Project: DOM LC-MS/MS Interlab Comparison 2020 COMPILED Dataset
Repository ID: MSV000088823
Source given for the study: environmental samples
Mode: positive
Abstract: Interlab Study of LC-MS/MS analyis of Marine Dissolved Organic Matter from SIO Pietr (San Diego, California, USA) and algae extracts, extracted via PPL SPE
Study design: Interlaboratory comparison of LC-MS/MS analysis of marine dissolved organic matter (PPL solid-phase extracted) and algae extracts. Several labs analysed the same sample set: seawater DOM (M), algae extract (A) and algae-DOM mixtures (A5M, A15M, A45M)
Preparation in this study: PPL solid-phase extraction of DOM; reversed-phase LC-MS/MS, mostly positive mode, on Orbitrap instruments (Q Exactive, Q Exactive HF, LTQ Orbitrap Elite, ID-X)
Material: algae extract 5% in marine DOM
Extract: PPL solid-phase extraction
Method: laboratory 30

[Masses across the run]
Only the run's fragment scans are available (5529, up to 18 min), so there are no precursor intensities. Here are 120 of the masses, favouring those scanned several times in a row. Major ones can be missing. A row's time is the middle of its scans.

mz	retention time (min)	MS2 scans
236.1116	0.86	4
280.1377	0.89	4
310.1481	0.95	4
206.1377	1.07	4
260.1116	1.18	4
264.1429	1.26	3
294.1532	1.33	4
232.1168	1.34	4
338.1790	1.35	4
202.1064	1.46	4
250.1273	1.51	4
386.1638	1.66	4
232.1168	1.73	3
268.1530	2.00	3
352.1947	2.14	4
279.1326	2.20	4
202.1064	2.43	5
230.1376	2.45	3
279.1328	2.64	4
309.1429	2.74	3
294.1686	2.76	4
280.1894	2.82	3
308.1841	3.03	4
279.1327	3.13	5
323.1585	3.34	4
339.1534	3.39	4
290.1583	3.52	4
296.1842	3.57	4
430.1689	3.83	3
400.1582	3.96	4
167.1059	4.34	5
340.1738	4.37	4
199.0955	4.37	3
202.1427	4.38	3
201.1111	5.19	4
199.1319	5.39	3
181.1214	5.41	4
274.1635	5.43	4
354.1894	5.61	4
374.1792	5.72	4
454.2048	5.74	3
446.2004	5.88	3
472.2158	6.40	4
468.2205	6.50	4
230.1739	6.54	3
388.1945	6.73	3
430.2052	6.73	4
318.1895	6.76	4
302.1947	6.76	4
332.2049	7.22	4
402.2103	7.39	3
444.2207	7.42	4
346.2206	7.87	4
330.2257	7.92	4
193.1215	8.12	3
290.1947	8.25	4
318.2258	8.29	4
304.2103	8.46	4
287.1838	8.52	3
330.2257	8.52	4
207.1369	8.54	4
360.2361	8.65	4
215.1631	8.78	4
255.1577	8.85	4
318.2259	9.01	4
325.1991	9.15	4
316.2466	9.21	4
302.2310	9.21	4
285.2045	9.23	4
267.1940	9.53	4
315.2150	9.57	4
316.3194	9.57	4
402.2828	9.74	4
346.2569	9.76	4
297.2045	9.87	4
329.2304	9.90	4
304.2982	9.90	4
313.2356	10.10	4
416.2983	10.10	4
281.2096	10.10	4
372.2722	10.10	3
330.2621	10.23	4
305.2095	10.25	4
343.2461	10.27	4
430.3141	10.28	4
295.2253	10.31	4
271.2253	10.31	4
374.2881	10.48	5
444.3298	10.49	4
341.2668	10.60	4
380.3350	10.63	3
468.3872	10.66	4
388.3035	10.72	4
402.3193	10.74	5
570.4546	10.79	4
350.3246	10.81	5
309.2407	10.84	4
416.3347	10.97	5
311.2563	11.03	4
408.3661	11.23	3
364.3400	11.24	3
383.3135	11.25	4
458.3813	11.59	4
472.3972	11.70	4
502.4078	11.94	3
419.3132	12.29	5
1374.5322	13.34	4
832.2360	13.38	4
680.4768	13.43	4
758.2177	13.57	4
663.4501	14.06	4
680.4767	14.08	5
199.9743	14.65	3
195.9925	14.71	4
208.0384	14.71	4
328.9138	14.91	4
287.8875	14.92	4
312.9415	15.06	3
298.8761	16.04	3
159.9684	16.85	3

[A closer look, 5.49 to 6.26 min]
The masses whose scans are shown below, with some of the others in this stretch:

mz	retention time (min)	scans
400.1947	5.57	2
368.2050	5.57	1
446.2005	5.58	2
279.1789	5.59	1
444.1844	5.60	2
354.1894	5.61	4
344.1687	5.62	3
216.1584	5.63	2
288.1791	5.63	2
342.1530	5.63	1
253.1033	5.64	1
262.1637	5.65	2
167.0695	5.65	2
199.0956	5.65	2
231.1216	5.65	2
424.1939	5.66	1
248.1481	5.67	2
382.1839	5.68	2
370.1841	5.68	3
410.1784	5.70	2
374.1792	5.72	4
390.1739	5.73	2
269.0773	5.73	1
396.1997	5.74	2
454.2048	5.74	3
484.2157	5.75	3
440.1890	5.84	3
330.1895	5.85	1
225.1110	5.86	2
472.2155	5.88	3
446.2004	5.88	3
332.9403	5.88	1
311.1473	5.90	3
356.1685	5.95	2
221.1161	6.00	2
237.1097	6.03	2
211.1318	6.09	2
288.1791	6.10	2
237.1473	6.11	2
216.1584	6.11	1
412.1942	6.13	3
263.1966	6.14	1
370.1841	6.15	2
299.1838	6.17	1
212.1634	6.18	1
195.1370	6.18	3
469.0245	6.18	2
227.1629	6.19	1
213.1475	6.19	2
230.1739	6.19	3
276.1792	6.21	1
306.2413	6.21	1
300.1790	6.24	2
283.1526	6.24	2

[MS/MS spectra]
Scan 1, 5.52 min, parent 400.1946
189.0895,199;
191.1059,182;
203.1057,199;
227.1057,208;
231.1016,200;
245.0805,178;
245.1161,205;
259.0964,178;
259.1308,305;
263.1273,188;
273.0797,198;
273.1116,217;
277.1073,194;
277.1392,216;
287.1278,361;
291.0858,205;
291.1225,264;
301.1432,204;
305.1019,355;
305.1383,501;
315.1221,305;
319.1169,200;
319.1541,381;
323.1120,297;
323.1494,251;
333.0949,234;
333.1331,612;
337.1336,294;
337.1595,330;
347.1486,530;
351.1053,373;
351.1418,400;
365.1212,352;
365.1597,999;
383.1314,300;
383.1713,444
Ion formula C19H30NO8+; adduct and structure open. This ion alone may not settle the call.

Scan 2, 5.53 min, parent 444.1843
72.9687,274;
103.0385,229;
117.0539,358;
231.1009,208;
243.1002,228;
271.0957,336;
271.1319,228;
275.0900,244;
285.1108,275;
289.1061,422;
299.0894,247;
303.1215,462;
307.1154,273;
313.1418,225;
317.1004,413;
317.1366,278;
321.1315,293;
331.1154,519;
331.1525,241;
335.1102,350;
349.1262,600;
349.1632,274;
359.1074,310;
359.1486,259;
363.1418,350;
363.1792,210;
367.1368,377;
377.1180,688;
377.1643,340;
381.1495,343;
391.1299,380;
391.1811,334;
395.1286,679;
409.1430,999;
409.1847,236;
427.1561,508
Ion formula C20H30NO10+; adduct and structure open. (p = 1.00).
Peak formulas, by exact mass:
- 391.1811 = C17H29NO9+•
- 367.1368 = C18H23O8+ (C2H7NO2 lost)
- 363.1418 = C19H23O7+
- 349.1632 = C19H25O6+ (CH5NO4 lost)
- 349.1262 = C18H21O7+
- 335.1102 = C17H19O7+
- 331.1525 = C19H23O5+
- 331.1154 = C18H19O6+
- 321.1315 = C17H21O6+ (C3H9NO4 lost)
- 317.1366 = C18H21O5+
- 317.1004 = C17H17O6+
- 313.1418 = C19H21O4+
- 307.1154 = C16H19O6+ (C4H11NO4 lost)
- 303.1215 = C17H19O5+
- 299.0894 = C17H15O5+
- 285.1108 = C17H17O4+
- 271.1319 = C17H19O3+
- 243.1002 = C15H15O3+
- 231.1009 = C14H15O3+
- 117.0539 = C5H9O3+
- 103.0385 = C4H7O3+

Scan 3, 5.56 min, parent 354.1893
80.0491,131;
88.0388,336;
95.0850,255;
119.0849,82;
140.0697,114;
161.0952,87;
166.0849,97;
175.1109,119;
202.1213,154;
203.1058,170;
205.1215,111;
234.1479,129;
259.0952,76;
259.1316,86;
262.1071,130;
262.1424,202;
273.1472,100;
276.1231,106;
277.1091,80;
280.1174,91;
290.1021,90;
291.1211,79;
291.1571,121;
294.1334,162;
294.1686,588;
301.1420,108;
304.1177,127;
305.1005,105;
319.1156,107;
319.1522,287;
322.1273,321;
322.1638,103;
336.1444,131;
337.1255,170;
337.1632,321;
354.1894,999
C18H28NO6+; most likely C18H27NO6 as [M+H]+. No structure assigned. (p = 0.85).
Peak formulas, by exact mass:
- 354.1894 = C18H28NO6+ (precursor)
- 337.1632 = C18H25O6+ (NH3 lost)
- 322.1638 = C17H24NO5+ (CH4O lost)
- 319.1522 = C18H23O5+ (H2O + NH3 lost)
- 301.1420 = C18H21O4+ (2 H2O + NH3 lost)
- 294.1686 = C16H24NO4+ (C2H4O2 lost)
- 291.1571 = C17H23O4+ (CH5NO2 lost)
- 291.1211 = C16H19O5+
- 280.1174 = C14H18NO5+ (C4H10O lost)
- 273.1472 = C17H21O3+
- 262.1424 = C15H20NO3+ (C3H8O3 lost)
- 259.1316 = C16H19O3+
- 259.0952 = C15H15O4+
- 234.1479 = C14H20NO2+ (C4H8O4 lost)
- 205.1215 = C13H17O2+ (C5H11NO4 lost)
- 203.1058 = C13H15O2+ (C5H13NO4 lost)
- 202.1213 = C13H16NO+ (C5H12O5 lost)
- 175.1109 = C12H15O+ (C6H13NO5 lost)
- 166.0849 = C9H12NO2+ (C9H16O4 lost)
- 161.0952 = C11H13O+ (C7H15NO5 lost)
- 140.0697 = C7H10NO2+
- 119.0849 = C9H11+
- 95.0850 = C7H11+
- 88.0388 = C3H6NO2+
- 80.0491 = C5H6N+

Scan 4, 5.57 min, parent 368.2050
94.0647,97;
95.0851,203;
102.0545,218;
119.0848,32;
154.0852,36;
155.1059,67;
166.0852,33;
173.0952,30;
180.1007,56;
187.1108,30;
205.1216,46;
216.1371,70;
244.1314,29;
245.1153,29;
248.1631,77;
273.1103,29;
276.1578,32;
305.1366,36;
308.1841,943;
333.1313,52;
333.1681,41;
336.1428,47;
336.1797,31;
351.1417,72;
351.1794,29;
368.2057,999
C19H30NO6+; most likely C19H29NO6 as [M+H]+. No structure assigned. (p = 0.79).
Peak formulas, by exact mass:
- 368.2057 = C19H30NO6+ (precursor)
- 333.1681 = C19H25O5+ (H2O + NH3 lost)
- 308.1841 = C17H26NO4+ (C2H4O2 lost)
- 248.1631 = C15H22NO2+ (C4H8O4 lost)
- 216.1371 = C14H18NO+ (C5H12O5 lost)
- 205.1216 = C13H17O2+ (C6H13NO4 lost)
- 180.1007 = C10H14NO2+ (C9H16O4 lost)
- 155.1059 = C9H15O2+
- 102.0545 = C4H8NO2+
- 95.0851 = C7H11+
- 94.0647 = C6H8N+

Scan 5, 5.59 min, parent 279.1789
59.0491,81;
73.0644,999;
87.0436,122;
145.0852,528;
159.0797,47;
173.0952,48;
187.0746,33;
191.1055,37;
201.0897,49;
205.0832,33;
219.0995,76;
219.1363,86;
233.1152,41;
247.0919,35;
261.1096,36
C13H27O6+; most likely C13H26O6 as [M+H]+. No structure assigned. (p = 0.84).
Peak formulas, by exact mass:
- 145.0852 = C7H13O3+ (C6H14O3 lost)
- 87.0436 = C4H7O2+ (C9H20O4 lost)
- 73.0644 = C4H9O+
- 59.0491 = C3H7O+

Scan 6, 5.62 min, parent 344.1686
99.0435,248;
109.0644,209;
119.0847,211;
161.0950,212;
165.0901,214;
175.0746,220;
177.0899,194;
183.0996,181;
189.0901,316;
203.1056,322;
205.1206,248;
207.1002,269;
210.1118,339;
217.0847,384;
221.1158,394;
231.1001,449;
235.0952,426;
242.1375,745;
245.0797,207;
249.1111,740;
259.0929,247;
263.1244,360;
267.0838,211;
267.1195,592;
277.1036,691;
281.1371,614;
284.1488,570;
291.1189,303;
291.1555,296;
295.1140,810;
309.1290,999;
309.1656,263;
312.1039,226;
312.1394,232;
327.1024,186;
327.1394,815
Ion formula C16H26NO7+; adduct and structure open. (p = 1.00).
Peak formulas, by exact mass:
- 281.1371 = C15H21O5+ (CH5NO2 lost)
- 249.1111 = C14H17O4+
- 245.0797 = C14H13O4+
- 242.1375 = C12H20NO4+ (C4H6O3 lost)
- 235.0952 = C13H15O4+
- 231.1001 = C14H15O3+
- 221.1158 = C13H17O3+ (C3H9NO4 lost)
- 217.0847 = C13H13O3+
- 210.1118 = C11H16NO3+ (C5H10O4 lost)
- 207.1002 = C12H15O3+ (C4H11NO4 lost)
- 205.1206 = C13H17O2+ (C3H9NO5 lost)
- 203.1056 = C13H15O2+
- 189.0901 = C12H13O2+
- 177.0899 = C11H13O2+ (C5H13NO5 lost)
- 175.0746 = C11H11O2+
- 165.0901 = C10H13O2+ (C6H13NO5 lost)
- 161.0950 = C11H13O+ (C5H13NO6 lost)
- 119.0847 = C9H11+
- 109.0644 = C7H9O+
- 99.0435 = C5H7O2+

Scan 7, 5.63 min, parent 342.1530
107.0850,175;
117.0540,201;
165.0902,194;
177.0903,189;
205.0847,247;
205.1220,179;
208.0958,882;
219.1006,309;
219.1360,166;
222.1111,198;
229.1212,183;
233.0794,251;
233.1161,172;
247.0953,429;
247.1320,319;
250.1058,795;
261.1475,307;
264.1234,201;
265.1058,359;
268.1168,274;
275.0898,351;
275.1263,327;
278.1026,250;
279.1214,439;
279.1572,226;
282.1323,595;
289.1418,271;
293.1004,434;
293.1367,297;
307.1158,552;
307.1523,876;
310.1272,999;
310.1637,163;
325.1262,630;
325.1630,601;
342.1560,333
C16H24NO7+; most likely C16H23NO7 as [M+H]+. No structure assigned. (p = 0.84).
Peak formulas, by exact mass:
- 342.1560 = C16H24NO7+ (precursor)
- 325.1262 = C16H21O7+ (NH3 lost)
- 310.1272 = C15H20NO6+ (CH4O lost)
- 307.1158 = C16H19O6+ (H2O + NH3 lost)
- 293.1004 = C15H17O6+
- 282.1323 = C14H20NO5+ (C2H4O2 lost)
- 279.1214 = C15H19O5+ (CH5NO2 lost)
- 275.0898 = C15H15O5+
- 268.1168 = C13H18NO5+ (C3H6O2 lost)
- 265.1058 = C14H17O5+ (C2H7NO2 lost)
- 250.1058 = C13H16NO4+ (C3H8O3 lost)
- 247.1320 = C15H19O3+ (CH5NO4 lost)
- 247.0953 = C14H15O4+
- 233.1161 = C14H17O3+ (C2H7NO4 lost)
- 233.0794 = C13H13O4+
- 229.1212 = C15H17O2+
- 222.1111 = C12H16NO3+ (C4H8O4 lost)
- 219.1360 = C14H19O2+ (C2H5NO5 lost)
- 219.1006 = C13H15O3+ (C3H9NO4 lost)
- 208.0958 = C11H14NO3+ (C5H10O4 lost)
- 205.1220 = C13H17O2+ (C3H7NO5 lost)
- 205.0847 = C12H13O3+ (C4H11NO4 lost)
- 177.0903 = C11H13O2+ (C5H11NO5 lost)
- 165.0902 = C10H13O2+ (C6H11NO5 lost)
- 117.0540 = C5H9O3+
- 107.0850 = C8H11+

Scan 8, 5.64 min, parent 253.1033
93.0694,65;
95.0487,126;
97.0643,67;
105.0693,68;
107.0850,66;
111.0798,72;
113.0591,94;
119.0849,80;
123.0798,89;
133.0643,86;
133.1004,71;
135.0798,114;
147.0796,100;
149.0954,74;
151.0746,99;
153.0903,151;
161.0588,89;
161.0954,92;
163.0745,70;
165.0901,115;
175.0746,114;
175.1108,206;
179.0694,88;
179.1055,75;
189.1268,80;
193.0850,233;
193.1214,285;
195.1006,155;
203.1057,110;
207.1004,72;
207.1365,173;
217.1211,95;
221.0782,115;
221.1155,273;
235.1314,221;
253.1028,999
C11H18NaO5+; most likely C11H18O5 as [M+Na]+. No structure assigned. (p = 0.86).
Peak formulas, by exact mass:
- 253.1028 = C11H18NaO5+ (precursor)
- 195.1006 = C11H15O3+
- 193.0850 = C11H13O3+
- 179.1055 = C11H15O2+
- 179.0694 = C10H11O3+
- 175.0746 = C11H11O2+
- 165.0901 = C10H13O2+
- 163.0745 = C10H11O2+
- 161.0954 = C11H13O+
- 161.0588 = C10H9O2+
- 153.0903 = C9H13O2+ (C2H5NaO3 lost)
- 151.0746 = C9H11O2+
- 149.0954 = C10H13O+
- 147.0796 = C10H11O+
- 135.0798 = C9H11O+
- 133.1004 = C10H13+
- 133.0643 = C9H9O+
- 123.0798 = C8H11O+ (C3H7NaO4 lost)
- 119.0849 = C9H11+
- 113.0591 = C6H9O2+ (C5H9NaO3 lost)
- 111.0798 = C7H11O+ (C4H7NaO4 lost)
- 107.0850 = C8H11+ (C3H7NaO5 lost)
- 105.0693 = C8H9+
- 97.0643 = C6H9O+ (C5H9NaO4 lost)
- 95.0487 = C6H7O+ (C5H11NaO4 lost)
- 93.0694 = C7H9+ (C4H9NaO5 lost)

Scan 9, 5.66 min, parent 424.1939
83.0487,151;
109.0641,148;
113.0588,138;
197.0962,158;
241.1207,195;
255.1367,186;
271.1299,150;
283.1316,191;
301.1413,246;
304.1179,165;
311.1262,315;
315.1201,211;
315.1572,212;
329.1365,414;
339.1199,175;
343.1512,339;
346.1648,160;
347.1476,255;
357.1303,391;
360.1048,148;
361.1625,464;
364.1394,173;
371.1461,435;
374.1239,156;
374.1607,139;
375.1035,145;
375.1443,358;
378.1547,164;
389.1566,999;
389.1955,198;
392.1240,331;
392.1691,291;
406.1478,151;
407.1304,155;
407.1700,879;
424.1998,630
Neutral losses: H2O + NH3 to 389.1566. Fragments with one fitting formula: 113.0588 C6H9O2+, 109.0641 C7H9O+, 83.0487 C5H7O+.

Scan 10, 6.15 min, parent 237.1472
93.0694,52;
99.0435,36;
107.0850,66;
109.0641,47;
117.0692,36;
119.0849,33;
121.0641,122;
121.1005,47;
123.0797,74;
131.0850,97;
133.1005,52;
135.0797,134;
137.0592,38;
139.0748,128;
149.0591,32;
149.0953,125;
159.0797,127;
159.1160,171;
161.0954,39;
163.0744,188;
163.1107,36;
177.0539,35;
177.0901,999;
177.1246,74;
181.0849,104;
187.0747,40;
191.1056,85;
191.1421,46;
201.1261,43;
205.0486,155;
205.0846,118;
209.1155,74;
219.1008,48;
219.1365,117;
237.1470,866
C14H21O3+; most likely C14H20O3 as [M+H]+. No structure assigned. (p = 0.71).
Peak formulas, by exact mass:
- 237.1470 = C14H21O3+ (precursor)
- 219.1365 = C14H19O2+ (H2O lost)
- 209.1155 = C12H17O3+ (C2H4 lost)
- 201.1261 = C14H17O+ (2 H2O lost)
- 191.1421 = C13H19O+ (CH2O2 lost)
- 191.1056 = C12H15O2+ (C2H6O lost)
- 181.0849 = C10H13O3+ (C4H8 lost)
- 177.0901 = C11H13O2+ (C3H8O lost)
- 163.0744 = C10H11O2+ (C4H10O lost)
- 159.1160 = C12H15+ (C2H6O3 lost)
- 159.0797 = C11H11O+
- 149.0953 = C10H13O+ (C4H8O2 lost)
- 139.0748 = C8H11O2+ (C6H10O lost)
- 135.0797 = C9H11O+ (C5H10O2 lost)
- 133.1005 = C10H13+ (C4H8O3 lost)
- 131.0850 = C10H11+ (C4H10O3 lost)
- 123.0797 = C8H11O+ (C6H10O2 lost)
- 121.1005 = C9H13+ (C5H8O3 lost)
- 121.0641 = C8H9O+ (C6H12O2 lost)
- 109.0641 = C7H9O+ (C7H12O2 lost)
- 107.0850 = C8H11+ (C6H10O3 lost)
- 93.0694 = C7H9+ (C7H12O3 lost)

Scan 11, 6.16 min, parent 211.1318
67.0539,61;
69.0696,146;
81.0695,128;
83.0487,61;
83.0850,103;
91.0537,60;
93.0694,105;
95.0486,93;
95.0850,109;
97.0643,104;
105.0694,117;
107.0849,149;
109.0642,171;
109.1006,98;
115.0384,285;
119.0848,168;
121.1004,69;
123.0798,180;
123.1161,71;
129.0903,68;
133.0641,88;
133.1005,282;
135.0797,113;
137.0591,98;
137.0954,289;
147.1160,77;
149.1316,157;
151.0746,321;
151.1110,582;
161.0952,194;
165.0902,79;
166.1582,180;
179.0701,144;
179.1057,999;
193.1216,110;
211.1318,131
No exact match. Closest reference: Methyl jasmonate, CCC=CCC1C(=O)CCC1CC(=O)OC ([M+H]+ 225.1485), shifted by -14.0157 (-CH2). Formula C12H18O3, [M+H]+. Suggests one CH2 fewer (demethylated form or lower homolog). The link is tentative.
Peak formulas, by exact mass:
- 211.1318 = C12H19O3+ (precursor)
- 193.1216 = C12H17O2+ (H2O lost)
- 179.1057 = C11H15O2+ (CH4O lost)
- 165.0902 = C10H13O2+ (C2H6O lost)
- 161.0952 = C11H13O+
- 151.1110 = C10H15O+ (C2H4O2 lost)
- 151.0746 = C9H11O2+ (C3H8O lost)
- 149.1316 = C11H17+ (CH2O3 lost)
- 147.1160 = C11H15+ (CH2O2 + H2O lost)
- 137.0954 = C9H13O+ (C3H6O2 lost)
- 137.0591 = C8H9O2+ (C4H10O lost)
- 135.0797 = C9H11O+ (C3H8O2 lost)
- 133.1005 = C10H13+ (C2H6O3 lost)
- 123.1161 = C9H15+ (C3H4O3 lost)
- 123.0798 = C8H11O+ (C4H8O2 lost)
- 121.1004 = C9H13+ (C3H6O3 lost)
- 119.0848 = C9H11+ (C3H8O3 lost)
- 109.1006 = C8H13+ (C4H6O3 lost)
- 109.0642 = C7H9O+ (C5H10O2 lost)
- 107.0849 = C8H11+ (C4H8O3 lost)
- 105.0694 = C8H9+ (C4H10O3 lost)
- 97.0643 = C6H9O+ (C6H10O2 lost)
- 95.0850 = C7H11+ (C5H8O3 lost)
- 95.0486 = C6H7O+ (C6H12O2 lost)
- 93.0694 = C7H9+ (C5H10O3 lost)
- 91.0537 = C7H7+ (C5H12O3 lost)
- 83.0850 = C6H11+ (C6H8O3 lost)
- 83.0487 = C5H7O+ (C7H12O2 lost)
- 81.0695 = C6H9+ (C6H10O3 lost)
- 69.0696 = C5H9+ (C7H10O3 lost)
- 67.0539 = C5H7+ (C7H12O3 lost)

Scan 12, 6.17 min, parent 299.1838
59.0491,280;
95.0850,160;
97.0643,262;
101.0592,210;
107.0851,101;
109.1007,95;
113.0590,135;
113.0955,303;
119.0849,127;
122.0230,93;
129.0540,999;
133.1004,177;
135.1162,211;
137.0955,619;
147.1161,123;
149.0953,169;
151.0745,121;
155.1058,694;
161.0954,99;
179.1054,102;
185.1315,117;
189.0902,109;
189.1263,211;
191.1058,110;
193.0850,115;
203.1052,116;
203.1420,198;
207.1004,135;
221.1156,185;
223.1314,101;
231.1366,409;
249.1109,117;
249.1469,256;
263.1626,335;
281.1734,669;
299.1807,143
Ion formula C16H27O5+; adduct and structure open. (p = 1.00).
Peak formulas, by exact mass:
- 299.1807 = C16H27O5+ (precursor)
- 281.1734 = C16H25O4+ (H2O lost)
- 263.1626 = C16H23O3+ (2 H2O lost)
- 249.1469 = C15H21O3+
- 231.1366 = C15H19O2+
- 223.1314 = C13H19O3+ (C3H8O2 lost)
- 221.1156 = C13H17O3+
- 203.1420 = C14H19O+
- 203.1052 = C13H15O2+
- 189.1263 = C13H17O+
- 185.1315 = C14H17+
- 179.1054 = C11H15O2+ (C5H12O3 lost)
- 161.0954 = C11H13O+
- 155.1058 = C9H15O2+ (C7H12O3 lost)
- 151.0745 = C9H11O2+ (C7H16O3 lost)
- 149.0953 = C10H13O+ (C6H14O4 lost)
- 147.1161 = C11H15+ (C5H12O5 lost)
- 137.0955 = C9H13O+ (C7H14O4 lost)
- 135.1162 = C10H15+ (C6H12O5 lost)
- 133.1004 = C10H13+ (C6H14O5 lost)
- 129.0540 = C6H9O3+ (C10H18O2 lost)
- 119.0849 = C9H11+ (C7H16O5 lost)
- 113.0955 = C7H13O+ (C9H14O4 lost)
- 113.0590 = C6H9O2+ (C10H18O3 lost)
- 109.1007 = C8H13+ (C8H14O5 lost)
- 107.0851 = C8H11+ (C8H16O5 lost)
- 101.0592 = C5H9O2+ (C11H18O3 lost)
- 97.0643 = C6H9O+
- 95.0850 = C7H11+
- 59.0491 = C3H7O+

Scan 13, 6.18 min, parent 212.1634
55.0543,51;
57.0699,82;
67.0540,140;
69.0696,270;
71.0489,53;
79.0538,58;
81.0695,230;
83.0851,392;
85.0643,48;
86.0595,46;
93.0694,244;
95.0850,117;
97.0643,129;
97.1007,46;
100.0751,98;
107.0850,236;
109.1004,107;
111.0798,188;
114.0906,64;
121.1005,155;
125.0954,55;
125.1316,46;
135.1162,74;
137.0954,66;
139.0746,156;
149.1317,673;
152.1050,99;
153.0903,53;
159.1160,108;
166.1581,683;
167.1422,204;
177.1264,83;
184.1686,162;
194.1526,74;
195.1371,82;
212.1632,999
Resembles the [M+H-H2O]+ spectrum of Dodecanedioic acid (O=C(O)CCCCCCCCCCC(=O)O, m/z 213.1485); the precursor differs by +HN -O. That gives C12H22NO2+. Treat the relationship as a lead only.
Peak formulas, by exact mass:
- 212.1632 = C12H22NO2+ (precursor)
- 167.1422 = C11H19O+ (CH3NO lost)
- 166.1581 = C11H20N+ (CH2O2 lost)
- 159.1160 = C12H15+ (2 H2O + NH3 lost)
- 149.1317 = C11H17+ (CH5NO2 lost)
- 135.1162 = C10H15+ (C2H7NO2 lost)
- 125.1316 = C9H17+ (C3H5NO2 lost)
- 125.0954 = C8H13O+ (C4H9NO lost)
- 121.1005 = C9H13+ (C3H9NO2 lost)
- 114.0906 = C6H12NO+ (C6H10O lost)
- 111.0798 = C7H11O+ (C5H11NO lost)
- 109.1004 = C8H13+ (C4H9NO2 lost)
- 107.0850 = C8H11+ (C4H11NO2 lost)
- 97.1007 = C7H13+ (C5H9NO2 lost)
- 97.0643 = C6H9O+ (C6H13NO lost)
- 95.0850 = C7H11+ (C5H11NO2 lost)
- 93.0694 = C7H9+ (C5H13NO2 lost)
- 85.0643 = C5H9O+ (C7H13NO lost)
- 83.0851 = C6H11+ (C6H11NO2 lost)
- 81.0695 = C6H9+ (C6H13NO2 lost)
- 79.0538 = C6H7+ (C6H15NO2 lost)
- 71.0489 = C4H7O+ (C8H15NO lost)
- 69.0696 = C5H9+ (C7H13NO2 lost)
- 67.0540 = C5H7+ (C7H15NO2 lost)
- 57.0699 = C4H9+ (C8H13NO2 lost)
- 55.0543 = C4H7+ (C8H15NO2 lost)

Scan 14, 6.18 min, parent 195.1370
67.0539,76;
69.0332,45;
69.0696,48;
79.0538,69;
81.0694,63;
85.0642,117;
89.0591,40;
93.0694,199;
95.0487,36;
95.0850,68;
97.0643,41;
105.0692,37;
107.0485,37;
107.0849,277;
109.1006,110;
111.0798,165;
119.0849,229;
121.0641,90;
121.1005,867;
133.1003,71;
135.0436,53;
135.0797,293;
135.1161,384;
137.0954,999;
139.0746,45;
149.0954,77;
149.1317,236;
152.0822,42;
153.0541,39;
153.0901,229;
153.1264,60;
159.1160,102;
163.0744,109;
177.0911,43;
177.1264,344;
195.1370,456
Ion formula C12H19O2+; adduct and structure open. (p = 1.00).
Peak formulas, by exact mass:
- 195.1370 = C12H19O2+ (precursor)
- 177.1264 = C12H17O+ (H2O lost)
- 159.1160 = C12H15+ (2 H2O lost)
- 153.1264 = C10H17O+ (C2H2O lost)
- 153.0901 = C9H13O2+ (C3H6 lost)
- 149.1317 = C11H17+ (CH2O2 lost)
- 149.0954 = C10H13O+ (C2H6O lost)
- 139.0746 = C8H11O2+ (C4H8 lost)
- 137.0954 = C9H13O+ (C3H6O lost)
- 135.1161 = C10H15+ (C2H4O2 lost)
- 135.0797 = C9H11O+ (C3H8O lost)
- 133.1003 = C10H13+ (C2H6O2 lost)
- 121.1005 = C9H13+ (C3H6O2 lost)
- 121.0641 = C8H9O+ (C4H10O lost)
- 119.0849 = C9H11+ (C3H8O2 lost)
- 111.0798 = C7H11O+ (C5H8O lost)
- 109.1006 = C8H13+ (C4H6O2 lost)
- 107.0849 = C8H11+ (C4H8O2 lost)
- 97.0643 = C6H9O+ (C6H10O lost)
- 95.0850 = C7H11+ (C5H8O2 lost)
- 93.0694 = C7H9+ (C5H10O2 lost)
- 85.0642 = C5H9O+ (C7H10O lost)
- 81.0694 = C6H9+ (C6H10O2 lost)
- 79.0538 = C6H7+ (C6H12O2 lost)
- 69.0696 = C5H9+ (C7H10O2 lost)
- 69.0332 = C4H5O+ (C8H14O lost)
- 67.0539 = C5H7+ (C7H12O2 lost)

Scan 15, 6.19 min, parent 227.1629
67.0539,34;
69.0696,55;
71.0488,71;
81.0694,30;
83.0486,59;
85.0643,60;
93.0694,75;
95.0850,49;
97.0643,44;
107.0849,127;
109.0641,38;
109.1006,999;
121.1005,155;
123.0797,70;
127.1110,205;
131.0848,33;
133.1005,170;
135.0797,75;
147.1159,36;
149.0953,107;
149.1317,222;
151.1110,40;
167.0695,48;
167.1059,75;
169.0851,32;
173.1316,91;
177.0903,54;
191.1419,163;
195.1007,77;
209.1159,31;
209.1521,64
C13H23O3+; most likely C13H22O3 as [M+H]+. No structure assigned. (p = 0.90).
Peak formulas, by exact mass:
- 209.1521 = C13H21O2+ (H2O lost)
- 191.1419 = C13H19O+ (2 H2O lost)
- 173.1316 = C13H17+ (3 H2O lost)
- 167.1059 = C10H15O2+ (C3H8O lost)
- 151.1110 = C10H15O+ (C3H8O2 lost)
- 149.1317 = C11H17+ (C2H6O3 lost)
- 149.0953 = C10H13O+
- 133.1005 = C10H13+
- 127.1110 = C8H15O+ (C5H8O2 lost)
- 123.0797 = C8H11O+ (C5H12O2 lost)
- 121.1005 = C9H13+ (C4H10O3 lost)
- 109.1006 = C8H13+ (C5H10O3 lost)
- 107.0849 = C8H11+ (C5H12O3 lost)
- 97.0643 = C6H9O+ (C7H14O2 lost)
- 95.0850 = C7H11+ (C6H12O3 lost)
- 93.0694 = C7H9+ (C6H14O3 lost)
- 85.0643 = C5H9O+ (C8H14O2 lost)
- 83.0486 = C5H7O+ (C8H16O2 lost)
- 71.0488 = C4H7O+ (C9H16O2 lost)
- 69.0696 = C5H9+ (C8H14O3 lost)

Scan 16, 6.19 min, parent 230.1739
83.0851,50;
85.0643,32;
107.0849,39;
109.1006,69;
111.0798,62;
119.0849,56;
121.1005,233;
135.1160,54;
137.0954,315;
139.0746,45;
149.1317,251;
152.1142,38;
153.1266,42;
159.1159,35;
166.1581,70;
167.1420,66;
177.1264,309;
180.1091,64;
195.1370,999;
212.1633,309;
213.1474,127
Ion formula C12H24NO3+; adduct and structure open. (p = 1.00). Class: Lactones.
Peak formulas, by exact mass:
- 213.1474 = C12H21O3+ (NH3 lost)
- 212.1633 = C12H22NO2+ (H2O lost)
- 195.1370 = C12H19O2+ (H2O + NH3 lost)
- 177.1264 = C12H17O+ (2 H2O + NH3 lost)
- 167.1420 = C11H19O+ (CH5NO2 lost)
- 166.1581 = C11H20N+ (CH2O2 + H2O lost)
- 153.1266 = C10H17O+ (C2H7NO2 lost)
- 149.1317 = C11H17+
- 137.0954 = C9H13O+
- 135.1160 = C10H15+
- 121.1005 = C9H13+
- 119.0849 = C9H11+
- 111.0798 = C7H11O+ (C5H13NO2 lost)
- 109.1006 = C8H13+ (C4H11NO3 lost)
- 83.0851 = C6H11+ (C6H13NO3 lost)

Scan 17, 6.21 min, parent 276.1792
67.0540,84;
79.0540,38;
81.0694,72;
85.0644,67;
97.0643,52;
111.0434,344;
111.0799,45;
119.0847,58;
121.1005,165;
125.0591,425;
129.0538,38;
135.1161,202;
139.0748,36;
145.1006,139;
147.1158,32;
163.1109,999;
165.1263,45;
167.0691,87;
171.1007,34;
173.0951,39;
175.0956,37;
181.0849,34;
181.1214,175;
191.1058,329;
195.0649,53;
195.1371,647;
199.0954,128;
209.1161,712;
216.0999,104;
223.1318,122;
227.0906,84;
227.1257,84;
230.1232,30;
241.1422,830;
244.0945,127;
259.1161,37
C13H26NO5+; most likely C13H22O5 as [M+NH4]+. No structure assigned. (p = 0.98).
Peak formulas, by exact mass:
- 241.1422 = C13H21O4+ (H2O + NH3 lost)
- 227.1257 = C12H19O4+
- 223.1318 = C13H19O3+ (2 H2O + NH3 lost)
- 209.1161 = C12H17O3+
- 199.0954 = C10H15O4+
- 195.1371 = C12H19O2+
- 191.1058 = C12H15O2+
- 181.1214 = C11H17O2+
- 165.1263 = C11H17O+
- 163.1109 = C11H15O+
- 145.1006 = C11H13+
- 135.1161 = C10H15+
- 125.0591 = C7H9O2+
- 121.1005 = C9H13+
- 119.0847 = C9H11+
- 111.0799 = C7H11O+ (C6H15NO4 lost)
- 111.0434 = C6H7O2+
- 97.0643 = C6H9O+ (C7H17NO4 lost)
- 85.0644 = C5H9O+ (C8H17NO4 lost)
- 81.0694 = C6H9+ (C7H17NO5 lost)
- 67.0540 = C5H7+

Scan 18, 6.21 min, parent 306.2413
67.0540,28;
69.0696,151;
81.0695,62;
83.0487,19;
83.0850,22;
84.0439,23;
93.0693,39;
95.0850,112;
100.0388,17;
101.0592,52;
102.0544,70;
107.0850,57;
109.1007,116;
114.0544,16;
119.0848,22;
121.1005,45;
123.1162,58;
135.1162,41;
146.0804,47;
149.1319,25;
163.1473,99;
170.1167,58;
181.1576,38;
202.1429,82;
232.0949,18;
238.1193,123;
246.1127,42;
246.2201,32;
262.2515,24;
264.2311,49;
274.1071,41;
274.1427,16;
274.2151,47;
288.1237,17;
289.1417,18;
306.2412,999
Ion formula C19H32NO2+; adduct and structure open. (p = 0.98).
Peak formulas, by exact mass:
- 306.2412 = C19H32NO2+ (precursor)
- 274.2151 = C18H28NO+ (CH4O lost)
- 264.2311 = C17H30NO+ (C2H2O lost)
- 262.2515 = C18H32N+ (CO2 lost)
- 246.2201 = C17H28N+ (C2H4O2 lost)
- 181.1576 = C12H21O+ (C7H11NO lost)
- 170.1167 = C9H16NO2+ (C10H16 lost)
- 163.1473 = C12H19+ (C7H13NO2 lost)
- 149.1319 = C11H17+ (C8H15NO2 lost)
- 135.1162 = C10H15+ (C9H17NO2 lost)
- 123.1162 = C9H15+ (C10H17NO2 lost)
- 121.1005 = C9H13+ (C10H19NO2 lost)
- 119.0848 = C9H11+ (C10H21NO2 lost)
- 114.0544 = C5H8NO2+ (C14H24 lost)
- 109.1007 = C8H13+ (C11H19NO2 lost)
- 107.0850 = C8H11+ (C11H21NO2 lost)
- 102.0544 = C4H8NO2+
- 101.0592 = C5H9O2+
- 100.0388 = C4H6NO2+
- 95.0850 = C7H11+
- 93.0693 = C7H9+
- 84.0439 = C4H6NO+
- 83.0850 = C6H11+
- 83.0487 = C5H7O+
- 81.0695 = C6H9+
- 69.0696 = C5H9+
- 67.0540 = C5H7+

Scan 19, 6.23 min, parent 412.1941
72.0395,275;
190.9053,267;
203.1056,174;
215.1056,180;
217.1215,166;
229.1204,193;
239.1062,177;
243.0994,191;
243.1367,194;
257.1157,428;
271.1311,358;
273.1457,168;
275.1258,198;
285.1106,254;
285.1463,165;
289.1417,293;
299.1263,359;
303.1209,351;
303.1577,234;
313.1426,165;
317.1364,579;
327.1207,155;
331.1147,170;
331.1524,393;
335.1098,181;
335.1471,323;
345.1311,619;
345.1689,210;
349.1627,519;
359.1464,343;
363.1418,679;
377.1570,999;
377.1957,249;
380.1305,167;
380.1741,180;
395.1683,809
C20H30NO8+; most likely C20H26O8 as [M+NH4]+. No structure assigned. (p = 0.97).
Peak formulas, by exact mass:
- 395.1683 = C20H27O8+ (NH3 lost)
- 377.1570 = C20H25O7+ (H2O + NH3 lost)
- 363.1418 = C19H23O7+
- 359.1464 = C20H23O6+ (2 H2O + NH3 lost)
- 349.1627 = C19H25O6+ (CH5NO2 lost)
- 345.1311 = C19H21O6+
- 335.1471 = C18H23O6+ (C2H7NO2 lost)
- 335.1098 = C17H19O7+
- 331.1524 = C19H23O5+
- 327.1207 = C19H19O5+
- 317.1364 = C18H21O5+
- 313.1426 = C19H21O4+
- 303.1577 = C18H23O4+ (C2H7NO4 lost)
- 303.1209 = C17H19O5+
- 299.1263 = C18H19O4+
- 289.1417 = C17H21O4+ (C3H9NO4 lost)
- 285.1463 = C18H21O3+
- 285.1106 = C17H17O4+
- 275.1258 = C16H19O4+ (C4H11NO4 lost)
- 271.1311 = C17H19O3+
- 243.1367 = C16H19O2+ (C4H11NO6 lost)
- 229.1204 = C15H17O2+ (C5H13NO6 lost)
- 217.1215 = C14H17O2+ (C6H13NO6 lost)
- 215.1056 = C14H15O2+ (C6H15NO6 lost)
- 203.1056 = C13H15O2+

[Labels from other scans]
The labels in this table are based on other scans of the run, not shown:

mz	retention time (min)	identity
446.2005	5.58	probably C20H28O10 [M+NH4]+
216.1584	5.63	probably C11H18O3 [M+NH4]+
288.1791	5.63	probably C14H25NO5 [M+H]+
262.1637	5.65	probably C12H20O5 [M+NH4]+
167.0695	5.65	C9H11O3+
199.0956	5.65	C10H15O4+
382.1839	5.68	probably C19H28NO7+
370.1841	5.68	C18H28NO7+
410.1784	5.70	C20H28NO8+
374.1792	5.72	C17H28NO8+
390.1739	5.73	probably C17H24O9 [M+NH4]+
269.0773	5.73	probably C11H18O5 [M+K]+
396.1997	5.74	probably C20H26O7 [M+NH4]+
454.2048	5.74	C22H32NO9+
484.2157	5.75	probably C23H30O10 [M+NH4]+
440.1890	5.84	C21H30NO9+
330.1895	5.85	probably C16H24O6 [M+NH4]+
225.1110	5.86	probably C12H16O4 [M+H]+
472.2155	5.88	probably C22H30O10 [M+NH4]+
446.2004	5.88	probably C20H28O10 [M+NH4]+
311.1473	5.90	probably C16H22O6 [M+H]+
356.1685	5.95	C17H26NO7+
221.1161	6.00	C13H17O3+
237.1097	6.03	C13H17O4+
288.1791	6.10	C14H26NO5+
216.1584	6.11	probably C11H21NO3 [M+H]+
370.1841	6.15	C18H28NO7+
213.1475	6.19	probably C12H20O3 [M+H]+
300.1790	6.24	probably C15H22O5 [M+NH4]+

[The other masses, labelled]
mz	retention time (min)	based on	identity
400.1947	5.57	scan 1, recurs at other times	probably C19H30NO8+ (perhaps background, or a peak's tail)
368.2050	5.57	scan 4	probably C19H29NO6 [M+H]+
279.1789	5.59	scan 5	probably C13H26O6 [M+H]+
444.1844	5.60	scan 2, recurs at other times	C20H30NO10+ (perhaps background, or a peak's tail)
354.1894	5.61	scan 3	probably C18H27NO6 [M+H]+
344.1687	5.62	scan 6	C16H26NO7+
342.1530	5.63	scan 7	probably C16H23NO7 [M+H]+
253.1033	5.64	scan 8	probably C11H18O5 [M+Na]+
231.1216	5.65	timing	probably [M+H]+ of the molecule that gives 253.1033 (C11H18O5)
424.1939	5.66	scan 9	not assigned
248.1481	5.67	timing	probably [M+NH4]+ of the molecule that gives 253.1033 (C11H18O5)
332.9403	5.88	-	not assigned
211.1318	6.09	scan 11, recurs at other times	probably C12H18O3 [M+H]+ (perhaps background, or a peak's tail)
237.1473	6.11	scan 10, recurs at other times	probably C14H20O3 [M+H]+ (perhaps background, or a peak's tail)
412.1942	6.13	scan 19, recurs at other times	probably C20H26O8 [M+NH4]+ (perhaps background, or a peak's tail)
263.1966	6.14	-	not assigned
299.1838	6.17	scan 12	C16H27O5+
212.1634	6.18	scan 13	C12H22NO2+
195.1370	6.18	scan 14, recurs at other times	C12H19O2+ (perhaps background, or a peak's tail)
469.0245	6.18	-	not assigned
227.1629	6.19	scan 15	probably C13H22O3 [M+H]+
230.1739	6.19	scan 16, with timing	probably [M+NH4]+ of the molecule that gives 213.1475 (C12H20O3)
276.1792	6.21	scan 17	probably C13H22O5 [M+NH4]+
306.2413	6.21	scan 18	C19H32NO2+
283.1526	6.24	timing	probably [M+H]+ of the molecule that gives 300.1790 (C15H22O5)

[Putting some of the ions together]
- At 5.64 min, 3 masses probably come from one molecule, C11H18O5: 253.1033 [M+Na]+, 231.1216 [M+H]+ and 248.1481 [M+NH4]+.
- At 6.19 min, 2 masses probably come from one molecule, C12H20O3: 213.1475 [M+H]+ and 230.1739 [M+NH4]+.
- At 6.24 min, 2 masses probably come from one molecule, C15H22O5: 300.1790 [M+NH4]+ and 283.1526 [M+H]+.